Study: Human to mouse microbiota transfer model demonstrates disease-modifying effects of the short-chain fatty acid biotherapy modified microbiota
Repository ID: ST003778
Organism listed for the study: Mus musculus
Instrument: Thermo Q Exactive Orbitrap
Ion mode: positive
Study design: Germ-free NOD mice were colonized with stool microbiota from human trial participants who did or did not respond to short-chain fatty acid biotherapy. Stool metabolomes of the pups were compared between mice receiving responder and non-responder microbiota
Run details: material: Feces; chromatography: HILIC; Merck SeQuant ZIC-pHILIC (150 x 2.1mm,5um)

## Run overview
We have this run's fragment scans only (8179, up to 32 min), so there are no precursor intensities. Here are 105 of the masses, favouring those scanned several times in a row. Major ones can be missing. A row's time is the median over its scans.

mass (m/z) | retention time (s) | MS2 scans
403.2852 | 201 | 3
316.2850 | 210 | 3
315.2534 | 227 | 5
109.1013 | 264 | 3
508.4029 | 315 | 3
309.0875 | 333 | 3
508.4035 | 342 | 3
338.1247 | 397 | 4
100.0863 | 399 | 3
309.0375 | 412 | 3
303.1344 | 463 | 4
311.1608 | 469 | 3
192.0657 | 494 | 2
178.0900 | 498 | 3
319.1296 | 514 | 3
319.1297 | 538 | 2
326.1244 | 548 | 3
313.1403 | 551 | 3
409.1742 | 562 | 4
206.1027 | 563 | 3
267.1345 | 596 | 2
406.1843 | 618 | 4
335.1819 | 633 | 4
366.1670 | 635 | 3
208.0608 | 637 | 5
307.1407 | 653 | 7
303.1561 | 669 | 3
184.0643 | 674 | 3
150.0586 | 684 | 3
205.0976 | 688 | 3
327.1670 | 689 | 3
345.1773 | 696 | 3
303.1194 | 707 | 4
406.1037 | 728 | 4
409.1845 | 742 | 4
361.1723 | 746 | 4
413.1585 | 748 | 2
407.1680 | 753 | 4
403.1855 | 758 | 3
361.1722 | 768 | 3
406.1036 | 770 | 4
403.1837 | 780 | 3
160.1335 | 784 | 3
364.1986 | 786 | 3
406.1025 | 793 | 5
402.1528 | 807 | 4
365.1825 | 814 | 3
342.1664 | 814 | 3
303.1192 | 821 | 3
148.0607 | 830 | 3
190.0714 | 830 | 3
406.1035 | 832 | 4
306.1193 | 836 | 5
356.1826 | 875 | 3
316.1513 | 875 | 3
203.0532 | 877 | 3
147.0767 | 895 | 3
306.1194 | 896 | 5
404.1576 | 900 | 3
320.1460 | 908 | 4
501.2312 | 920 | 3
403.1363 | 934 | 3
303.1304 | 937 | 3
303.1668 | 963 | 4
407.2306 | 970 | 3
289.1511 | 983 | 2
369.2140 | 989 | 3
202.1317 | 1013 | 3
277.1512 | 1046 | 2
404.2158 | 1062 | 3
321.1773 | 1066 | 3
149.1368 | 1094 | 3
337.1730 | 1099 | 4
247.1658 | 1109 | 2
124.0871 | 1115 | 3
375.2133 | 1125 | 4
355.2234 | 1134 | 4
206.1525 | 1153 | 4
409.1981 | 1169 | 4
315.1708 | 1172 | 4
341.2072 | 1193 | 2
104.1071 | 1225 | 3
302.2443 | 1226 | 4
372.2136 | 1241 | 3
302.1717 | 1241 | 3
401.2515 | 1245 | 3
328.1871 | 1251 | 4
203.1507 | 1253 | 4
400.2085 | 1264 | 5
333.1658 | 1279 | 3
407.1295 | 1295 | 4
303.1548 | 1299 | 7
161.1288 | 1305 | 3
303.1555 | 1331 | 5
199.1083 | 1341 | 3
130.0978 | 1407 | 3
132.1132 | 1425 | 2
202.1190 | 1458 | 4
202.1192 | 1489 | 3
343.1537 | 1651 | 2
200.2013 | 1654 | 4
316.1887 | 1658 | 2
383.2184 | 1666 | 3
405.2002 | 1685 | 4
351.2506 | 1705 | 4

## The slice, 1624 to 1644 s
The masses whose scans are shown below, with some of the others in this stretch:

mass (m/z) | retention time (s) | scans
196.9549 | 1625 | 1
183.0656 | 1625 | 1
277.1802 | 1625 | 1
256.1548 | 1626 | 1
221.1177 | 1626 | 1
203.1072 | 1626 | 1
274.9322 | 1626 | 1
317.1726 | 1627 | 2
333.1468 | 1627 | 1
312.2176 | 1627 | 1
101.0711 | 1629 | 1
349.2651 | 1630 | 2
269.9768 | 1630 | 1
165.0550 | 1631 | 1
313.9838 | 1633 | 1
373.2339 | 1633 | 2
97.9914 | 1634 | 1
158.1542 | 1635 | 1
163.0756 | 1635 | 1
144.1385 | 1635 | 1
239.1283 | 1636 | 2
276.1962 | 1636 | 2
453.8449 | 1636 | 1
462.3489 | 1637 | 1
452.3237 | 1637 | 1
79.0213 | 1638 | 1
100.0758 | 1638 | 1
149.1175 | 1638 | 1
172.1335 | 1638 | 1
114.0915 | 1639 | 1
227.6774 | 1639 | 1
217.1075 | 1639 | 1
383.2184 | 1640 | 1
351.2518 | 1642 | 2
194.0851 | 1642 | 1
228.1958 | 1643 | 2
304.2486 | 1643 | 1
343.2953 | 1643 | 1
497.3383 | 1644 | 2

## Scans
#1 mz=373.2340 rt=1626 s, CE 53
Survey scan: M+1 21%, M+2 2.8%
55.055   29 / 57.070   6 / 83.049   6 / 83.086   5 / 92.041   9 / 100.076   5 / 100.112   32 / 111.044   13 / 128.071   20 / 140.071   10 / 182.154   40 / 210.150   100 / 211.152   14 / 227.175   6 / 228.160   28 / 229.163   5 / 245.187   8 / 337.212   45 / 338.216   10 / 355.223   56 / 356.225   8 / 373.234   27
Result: Assigned product ions: 355.223 C18H31N2O5+, 210.150 C12H20NO2+. C18H33N2O6+; most likely C18H32N2O6 as [M+H]+. No structure assigned.
Structure candidates for C18H32N2O6 [M+H]+, most likely first:
- O=C(O)CCCCC(=O)NCCCCCCNC(=O)CCCCC(=O)O (0.62)
- other (0.38)

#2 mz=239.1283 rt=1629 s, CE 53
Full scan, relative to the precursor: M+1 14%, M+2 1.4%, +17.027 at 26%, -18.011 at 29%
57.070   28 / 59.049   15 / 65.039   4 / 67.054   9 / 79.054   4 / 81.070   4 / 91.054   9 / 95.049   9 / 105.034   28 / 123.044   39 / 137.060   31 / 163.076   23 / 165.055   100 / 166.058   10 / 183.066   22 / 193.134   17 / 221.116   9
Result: Fragments: 165.055 C9H9O3+, 123.044 C7H7O2+. C13H19O4+; most likely C13H18O4 as [M+H]+. No structure assigned.

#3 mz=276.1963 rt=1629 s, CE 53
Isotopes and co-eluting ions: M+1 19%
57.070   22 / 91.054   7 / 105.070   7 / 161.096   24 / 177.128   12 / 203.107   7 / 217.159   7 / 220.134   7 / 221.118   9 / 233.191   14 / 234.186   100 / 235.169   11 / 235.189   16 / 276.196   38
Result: Ion formula C17H26NO2+; adduct and structure open.

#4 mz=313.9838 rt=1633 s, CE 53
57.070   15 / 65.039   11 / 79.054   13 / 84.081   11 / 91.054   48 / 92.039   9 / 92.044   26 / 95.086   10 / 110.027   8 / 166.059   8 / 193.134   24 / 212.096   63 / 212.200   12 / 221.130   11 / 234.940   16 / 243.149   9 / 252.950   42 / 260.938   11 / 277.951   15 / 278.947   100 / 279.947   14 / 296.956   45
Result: Mass differences fit NH3 to 296.956, H2O + NH3 to 278.947. Small ions: 91.054 C7H7+, 84.081 C5H10N+, 79.054 C6H7+, 65.039 C5H5+, 57.070 C4H9+. Often a marker: 91.054 (benzyl or tropylium); isomers are possible. No confident formula. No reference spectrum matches.

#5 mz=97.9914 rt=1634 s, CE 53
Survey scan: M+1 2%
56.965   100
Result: Reads as inorganic or metal-containing ion.

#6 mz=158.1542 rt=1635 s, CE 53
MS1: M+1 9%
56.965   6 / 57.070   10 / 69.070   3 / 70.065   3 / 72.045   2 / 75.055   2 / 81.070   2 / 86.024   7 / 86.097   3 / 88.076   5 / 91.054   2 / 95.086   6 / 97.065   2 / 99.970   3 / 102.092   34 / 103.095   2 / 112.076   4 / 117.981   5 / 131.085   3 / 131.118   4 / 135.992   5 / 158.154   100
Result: Assigned product ions: 102.092 C5H12NO+, 95.086 C7H11+, 88.076 C4H10NO+, 86.097 C5H12N+, 69.070 C5H9+, 57.070 C4H9+. Ion formula C9H20NO+; adduct and structure open.

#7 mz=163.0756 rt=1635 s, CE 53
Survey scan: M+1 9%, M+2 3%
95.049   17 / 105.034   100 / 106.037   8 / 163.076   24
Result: Peaks explained: 105.034 C7H5O+, 95.049 C6H7O+. Ion formula C10H11O2+; adduct and structure open.

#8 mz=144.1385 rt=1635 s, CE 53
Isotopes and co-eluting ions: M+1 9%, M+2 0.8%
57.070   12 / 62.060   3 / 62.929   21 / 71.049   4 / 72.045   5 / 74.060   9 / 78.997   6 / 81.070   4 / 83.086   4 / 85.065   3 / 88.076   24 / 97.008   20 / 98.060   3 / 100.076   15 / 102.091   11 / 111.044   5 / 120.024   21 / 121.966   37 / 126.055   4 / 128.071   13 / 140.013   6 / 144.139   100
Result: Mass differences fit C3H6 to 102.091, C4H8 to 88.076. Assigned product ions: 102.091 C5H12NO+, 100.076 C5H10NO+, 88.076 C4H10NO+, 57.070 C4H9+. C8H18NO+; most likely C8H17NO as [M+H]+. No structure assigned.

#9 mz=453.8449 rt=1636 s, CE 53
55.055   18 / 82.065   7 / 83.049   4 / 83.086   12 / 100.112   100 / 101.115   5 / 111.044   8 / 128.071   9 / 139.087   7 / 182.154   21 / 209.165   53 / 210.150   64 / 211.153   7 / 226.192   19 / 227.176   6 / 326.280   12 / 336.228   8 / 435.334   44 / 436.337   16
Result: Small ions: 128.071 C6H10NO2+, 111.044 C6H7O2+, 100.112 C6H14N+, 83.086 C6H11+, 55.055 C4H7+. No confident formula. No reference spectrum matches. The spectrum may be mixed.

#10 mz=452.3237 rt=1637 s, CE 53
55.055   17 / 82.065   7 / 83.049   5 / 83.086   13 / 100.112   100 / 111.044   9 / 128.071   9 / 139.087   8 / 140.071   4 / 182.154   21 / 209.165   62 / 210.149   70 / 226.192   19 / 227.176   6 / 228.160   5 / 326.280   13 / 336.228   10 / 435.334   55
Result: Small ions: 128.071 C6H10NO2+, 111.044 C6H7O2+, 100.112 C6H14N+, 83.086 C6H11+, 55.055 C4H7+. Candidate ion formulas, none certain: C23H42N5O4+, score 0.39. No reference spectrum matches.

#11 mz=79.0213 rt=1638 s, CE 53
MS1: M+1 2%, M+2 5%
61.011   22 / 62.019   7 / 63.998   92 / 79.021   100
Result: Mass differences fit H2O to 61.011. Best structure, with high confidence: Dimethyl sulfoxide, C[S+](C)[O-] (C2H6OS, [M+H]+).
Structure candidates for C2H6OS [M+H]+, most likely first:
- Dimethyl sulfoxide, C[S+](C)[O-] (0.90)
- other (0.10)

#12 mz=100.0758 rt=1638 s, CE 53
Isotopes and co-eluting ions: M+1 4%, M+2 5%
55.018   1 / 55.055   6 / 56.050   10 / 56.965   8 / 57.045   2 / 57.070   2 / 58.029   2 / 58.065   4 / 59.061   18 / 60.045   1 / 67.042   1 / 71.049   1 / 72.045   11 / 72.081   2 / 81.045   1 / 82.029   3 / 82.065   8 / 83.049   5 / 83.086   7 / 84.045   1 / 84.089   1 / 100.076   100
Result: Mass differences fit NH3 to 83.049, H2O to 82.065, C2H4 to 72.045, CH3NO to 55.055. Ion formula C5H10NO+; adduct and structure open. May be an in-source fragment.

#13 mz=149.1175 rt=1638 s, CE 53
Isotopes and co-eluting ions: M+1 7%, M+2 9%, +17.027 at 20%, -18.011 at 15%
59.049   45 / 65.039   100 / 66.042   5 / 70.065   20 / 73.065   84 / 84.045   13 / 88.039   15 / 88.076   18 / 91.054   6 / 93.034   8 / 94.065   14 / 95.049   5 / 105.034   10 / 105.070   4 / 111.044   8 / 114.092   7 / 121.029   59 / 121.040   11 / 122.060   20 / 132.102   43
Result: Small ions: 88.076 C4H10NO+, 73.065 C4H9O+, 70.065 C4H8N+, 59.049 C3H7O+. Often a marker: 70.065 (proline immonium); isomers are possible. No confident formula. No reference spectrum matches.

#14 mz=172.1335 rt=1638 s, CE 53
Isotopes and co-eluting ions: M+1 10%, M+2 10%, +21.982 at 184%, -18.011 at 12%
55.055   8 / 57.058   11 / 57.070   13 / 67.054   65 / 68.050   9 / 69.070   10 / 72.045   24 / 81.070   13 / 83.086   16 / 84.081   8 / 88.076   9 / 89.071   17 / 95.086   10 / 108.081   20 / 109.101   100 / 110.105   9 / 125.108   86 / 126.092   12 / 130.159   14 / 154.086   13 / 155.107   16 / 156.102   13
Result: Ion formula C9H18NO2+; adduct and structure open.

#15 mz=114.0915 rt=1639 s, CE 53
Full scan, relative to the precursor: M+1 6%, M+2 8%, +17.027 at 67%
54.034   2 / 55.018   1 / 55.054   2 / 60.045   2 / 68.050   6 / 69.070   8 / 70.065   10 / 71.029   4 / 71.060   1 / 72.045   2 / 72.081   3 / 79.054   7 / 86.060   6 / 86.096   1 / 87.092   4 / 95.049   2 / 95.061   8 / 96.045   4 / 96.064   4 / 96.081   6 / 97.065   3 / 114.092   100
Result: Assigned product ions: 70.065 C4H8N+, 69.070 C5H9+. Ion formula C6H12NO+; adduct and structure open.

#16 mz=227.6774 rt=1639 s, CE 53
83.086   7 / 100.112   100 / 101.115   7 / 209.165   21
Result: No confident formula. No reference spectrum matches. The spectrum may be mixed.

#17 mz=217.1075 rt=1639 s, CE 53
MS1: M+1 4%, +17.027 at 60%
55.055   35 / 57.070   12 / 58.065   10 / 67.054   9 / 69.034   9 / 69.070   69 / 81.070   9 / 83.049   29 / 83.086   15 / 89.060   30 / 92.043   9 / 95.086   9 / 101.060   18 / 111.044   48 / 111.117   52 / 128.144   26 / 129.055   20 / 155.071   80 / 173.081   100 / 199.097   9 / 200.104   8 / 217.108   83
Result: Assigned ions: 173.081 C8H13O4+, 155.071 C8H11O3+, 111.117 C8H15+, 111.044 C6H7O2+, 69.070 C5H9+, 55.055 C4H7+. Ion formula C10H17O5+; adduct and structure open.

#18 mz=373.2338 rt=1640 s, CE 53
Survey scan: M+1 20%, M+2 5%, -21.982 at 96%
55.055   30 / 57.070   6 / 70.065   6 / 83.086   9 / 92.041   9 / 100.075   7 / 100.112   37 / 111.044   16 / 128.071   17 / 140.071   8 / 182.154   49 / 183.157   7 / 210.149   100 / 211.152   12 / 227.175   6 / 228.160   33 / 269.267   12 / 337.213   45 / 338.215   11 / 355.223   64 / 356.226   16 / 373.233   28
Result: Peaks explained: 355.223 C18H31N2O5+, 337.213 C18H29N2O4+, 228.160 C12H22NO3+, 210.149 C12H20NO2+, 182.154 C11H20NO+, 100.112 C6H14N+. C18H33N2O6+; most likely C18H32N2O6 as [M+H]+. No structure assigned.
Structure candidates for C18H32N2O6 [M+H]+, most likely first:
- O=C(O)CCCCC(=O)NCCCCCCNC(=O)CCCCC(=O)O (0.61)
- other (0.39)

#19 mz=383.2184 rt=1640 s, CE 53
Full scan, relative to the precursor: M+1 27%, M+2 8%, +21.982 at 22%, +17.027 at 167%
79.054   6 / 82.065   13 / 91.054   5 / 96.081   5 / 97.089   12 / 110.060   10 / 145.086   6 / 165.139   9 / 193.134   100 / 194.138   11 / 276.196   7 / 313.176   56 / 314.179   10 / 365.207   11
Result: Tentative composition C19H31N2O6+. Another ion of the same compound would help confirm this.

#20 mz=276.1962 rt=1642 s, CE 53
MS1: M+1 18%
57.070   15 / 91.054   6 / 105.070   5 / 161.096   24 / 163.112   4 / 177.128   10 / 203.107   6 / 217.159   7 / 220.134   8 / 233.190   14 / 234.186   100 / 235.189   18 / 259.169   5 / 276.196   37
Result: Fragment formulas: 234.186 C15H24NO+, 161.096 C11H13O+. C17H26NO2+; most likely C17H25NO2 as [M+H]+. No structure assigned.

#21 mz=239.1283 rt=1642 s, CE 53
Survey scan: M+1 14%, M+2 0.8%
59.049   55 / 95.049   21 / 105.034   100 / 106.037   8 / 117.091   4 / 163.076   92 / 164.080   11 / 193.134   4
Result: C13H19O4+; most likely C13H18O4 as [M+H]+. No structure assigned. Class: Benzene and substituted derivatives.
Structure candidates for C13H18O4 [M+H]+, most likely first:
- 1-(2-hydroxypropoxy)propan-2-yl benzoate, CC(O)COCC(C)OC(=O)c1ccccc1 (0.10)
- other (0.90)

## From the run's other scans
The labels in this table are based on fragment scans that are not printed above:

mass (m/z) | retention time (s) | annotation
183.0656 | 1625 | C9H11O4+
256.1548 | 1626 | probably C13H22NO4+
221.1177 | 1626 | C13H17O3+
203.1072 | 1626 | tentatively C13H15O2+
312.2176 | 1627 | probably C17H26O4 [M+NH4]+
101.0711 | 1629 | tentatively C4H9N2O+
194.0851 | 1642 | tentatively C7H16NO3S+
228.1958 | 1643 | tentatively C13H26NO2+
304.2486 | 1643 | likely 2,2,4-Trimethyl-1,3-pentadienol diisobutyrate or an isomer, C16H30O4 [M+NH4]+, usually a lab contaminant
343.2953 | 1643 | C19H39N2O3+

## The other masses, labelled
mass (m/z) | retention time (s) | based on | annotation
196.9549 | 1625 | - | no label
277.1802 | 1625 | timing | probably [M+H-H2O]+ of the molecule that gives 312.2176 (C17H26O4)
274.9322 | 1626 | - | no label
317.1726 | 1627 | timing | probably [M+Na]+ of the molecule that gives 312.2176 (C17H26O4)
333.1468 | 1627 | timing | probably [M+K]+ of the molecule that gives 312.2176 (C17H26O4)
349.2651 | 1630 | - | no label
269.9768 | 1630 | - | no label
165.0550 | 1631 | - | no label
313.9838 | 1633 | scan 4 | no label
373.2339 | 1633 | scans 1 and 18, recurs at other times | probably C18H32N2O6 [M+H]+ (perhaps background, or a peak's tail)
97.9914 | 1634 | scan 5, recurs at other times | probably an inorganic or metal-containing ion (perhaps background, or a peak's tail)
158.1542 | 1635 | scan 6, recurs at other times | C9H20NO+ (perhaps background, or a peak's tail)
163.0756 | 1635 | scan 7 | C10H11O2+
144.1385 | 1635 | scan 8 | probably C8H17NO [M+H]+
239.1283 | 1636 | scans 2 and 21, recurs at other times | probably C13H18O4 [M+H]+ (perhaps background, or a peak's tail)
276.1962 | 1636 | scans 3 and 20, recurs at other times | probably C17H25NO2 [M+H]+ (perhaps background, or a peak's tail)
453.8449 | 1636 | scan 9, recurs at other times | no label (perhaps background, or a peak's tail)
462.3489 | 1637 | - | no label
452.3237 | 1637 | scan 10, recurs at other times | no label (perhaps background, or a peak's tail)
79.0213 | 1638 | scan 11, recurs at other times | Dimethyl sulfoxide, C2H6OS [M+H]+, usually a lab contaminant (perhaps background, or a peak's tail)
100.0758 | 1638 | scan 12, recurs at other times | C5H10NO+ (perhaps background, or a peak's tail)
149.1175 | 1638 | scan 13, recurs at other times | no label (perhaps background, or a peak's tail)
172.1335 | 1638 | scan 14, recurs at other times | C9H18NO2+ (perhaps background, or a peak's tail)
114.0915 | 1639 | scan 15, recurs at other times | C6H12NO+ (perhaps background, or a peak's tail)
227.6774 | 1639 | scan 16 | no label
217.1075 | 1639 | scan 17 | C10H17O5+
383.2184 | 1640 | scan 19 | tentatively C19H31N2O6+
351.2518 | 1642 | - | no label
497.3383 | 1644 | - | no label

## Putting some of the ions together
- At 1627 s, 4 masses probably come from one molecule, C17H26O4: 312.2176 [M+NH4]+, 317.1726 [M+Na]+, 333.1468 [M+K]+ and 277.1802 [M+H-H2O]+.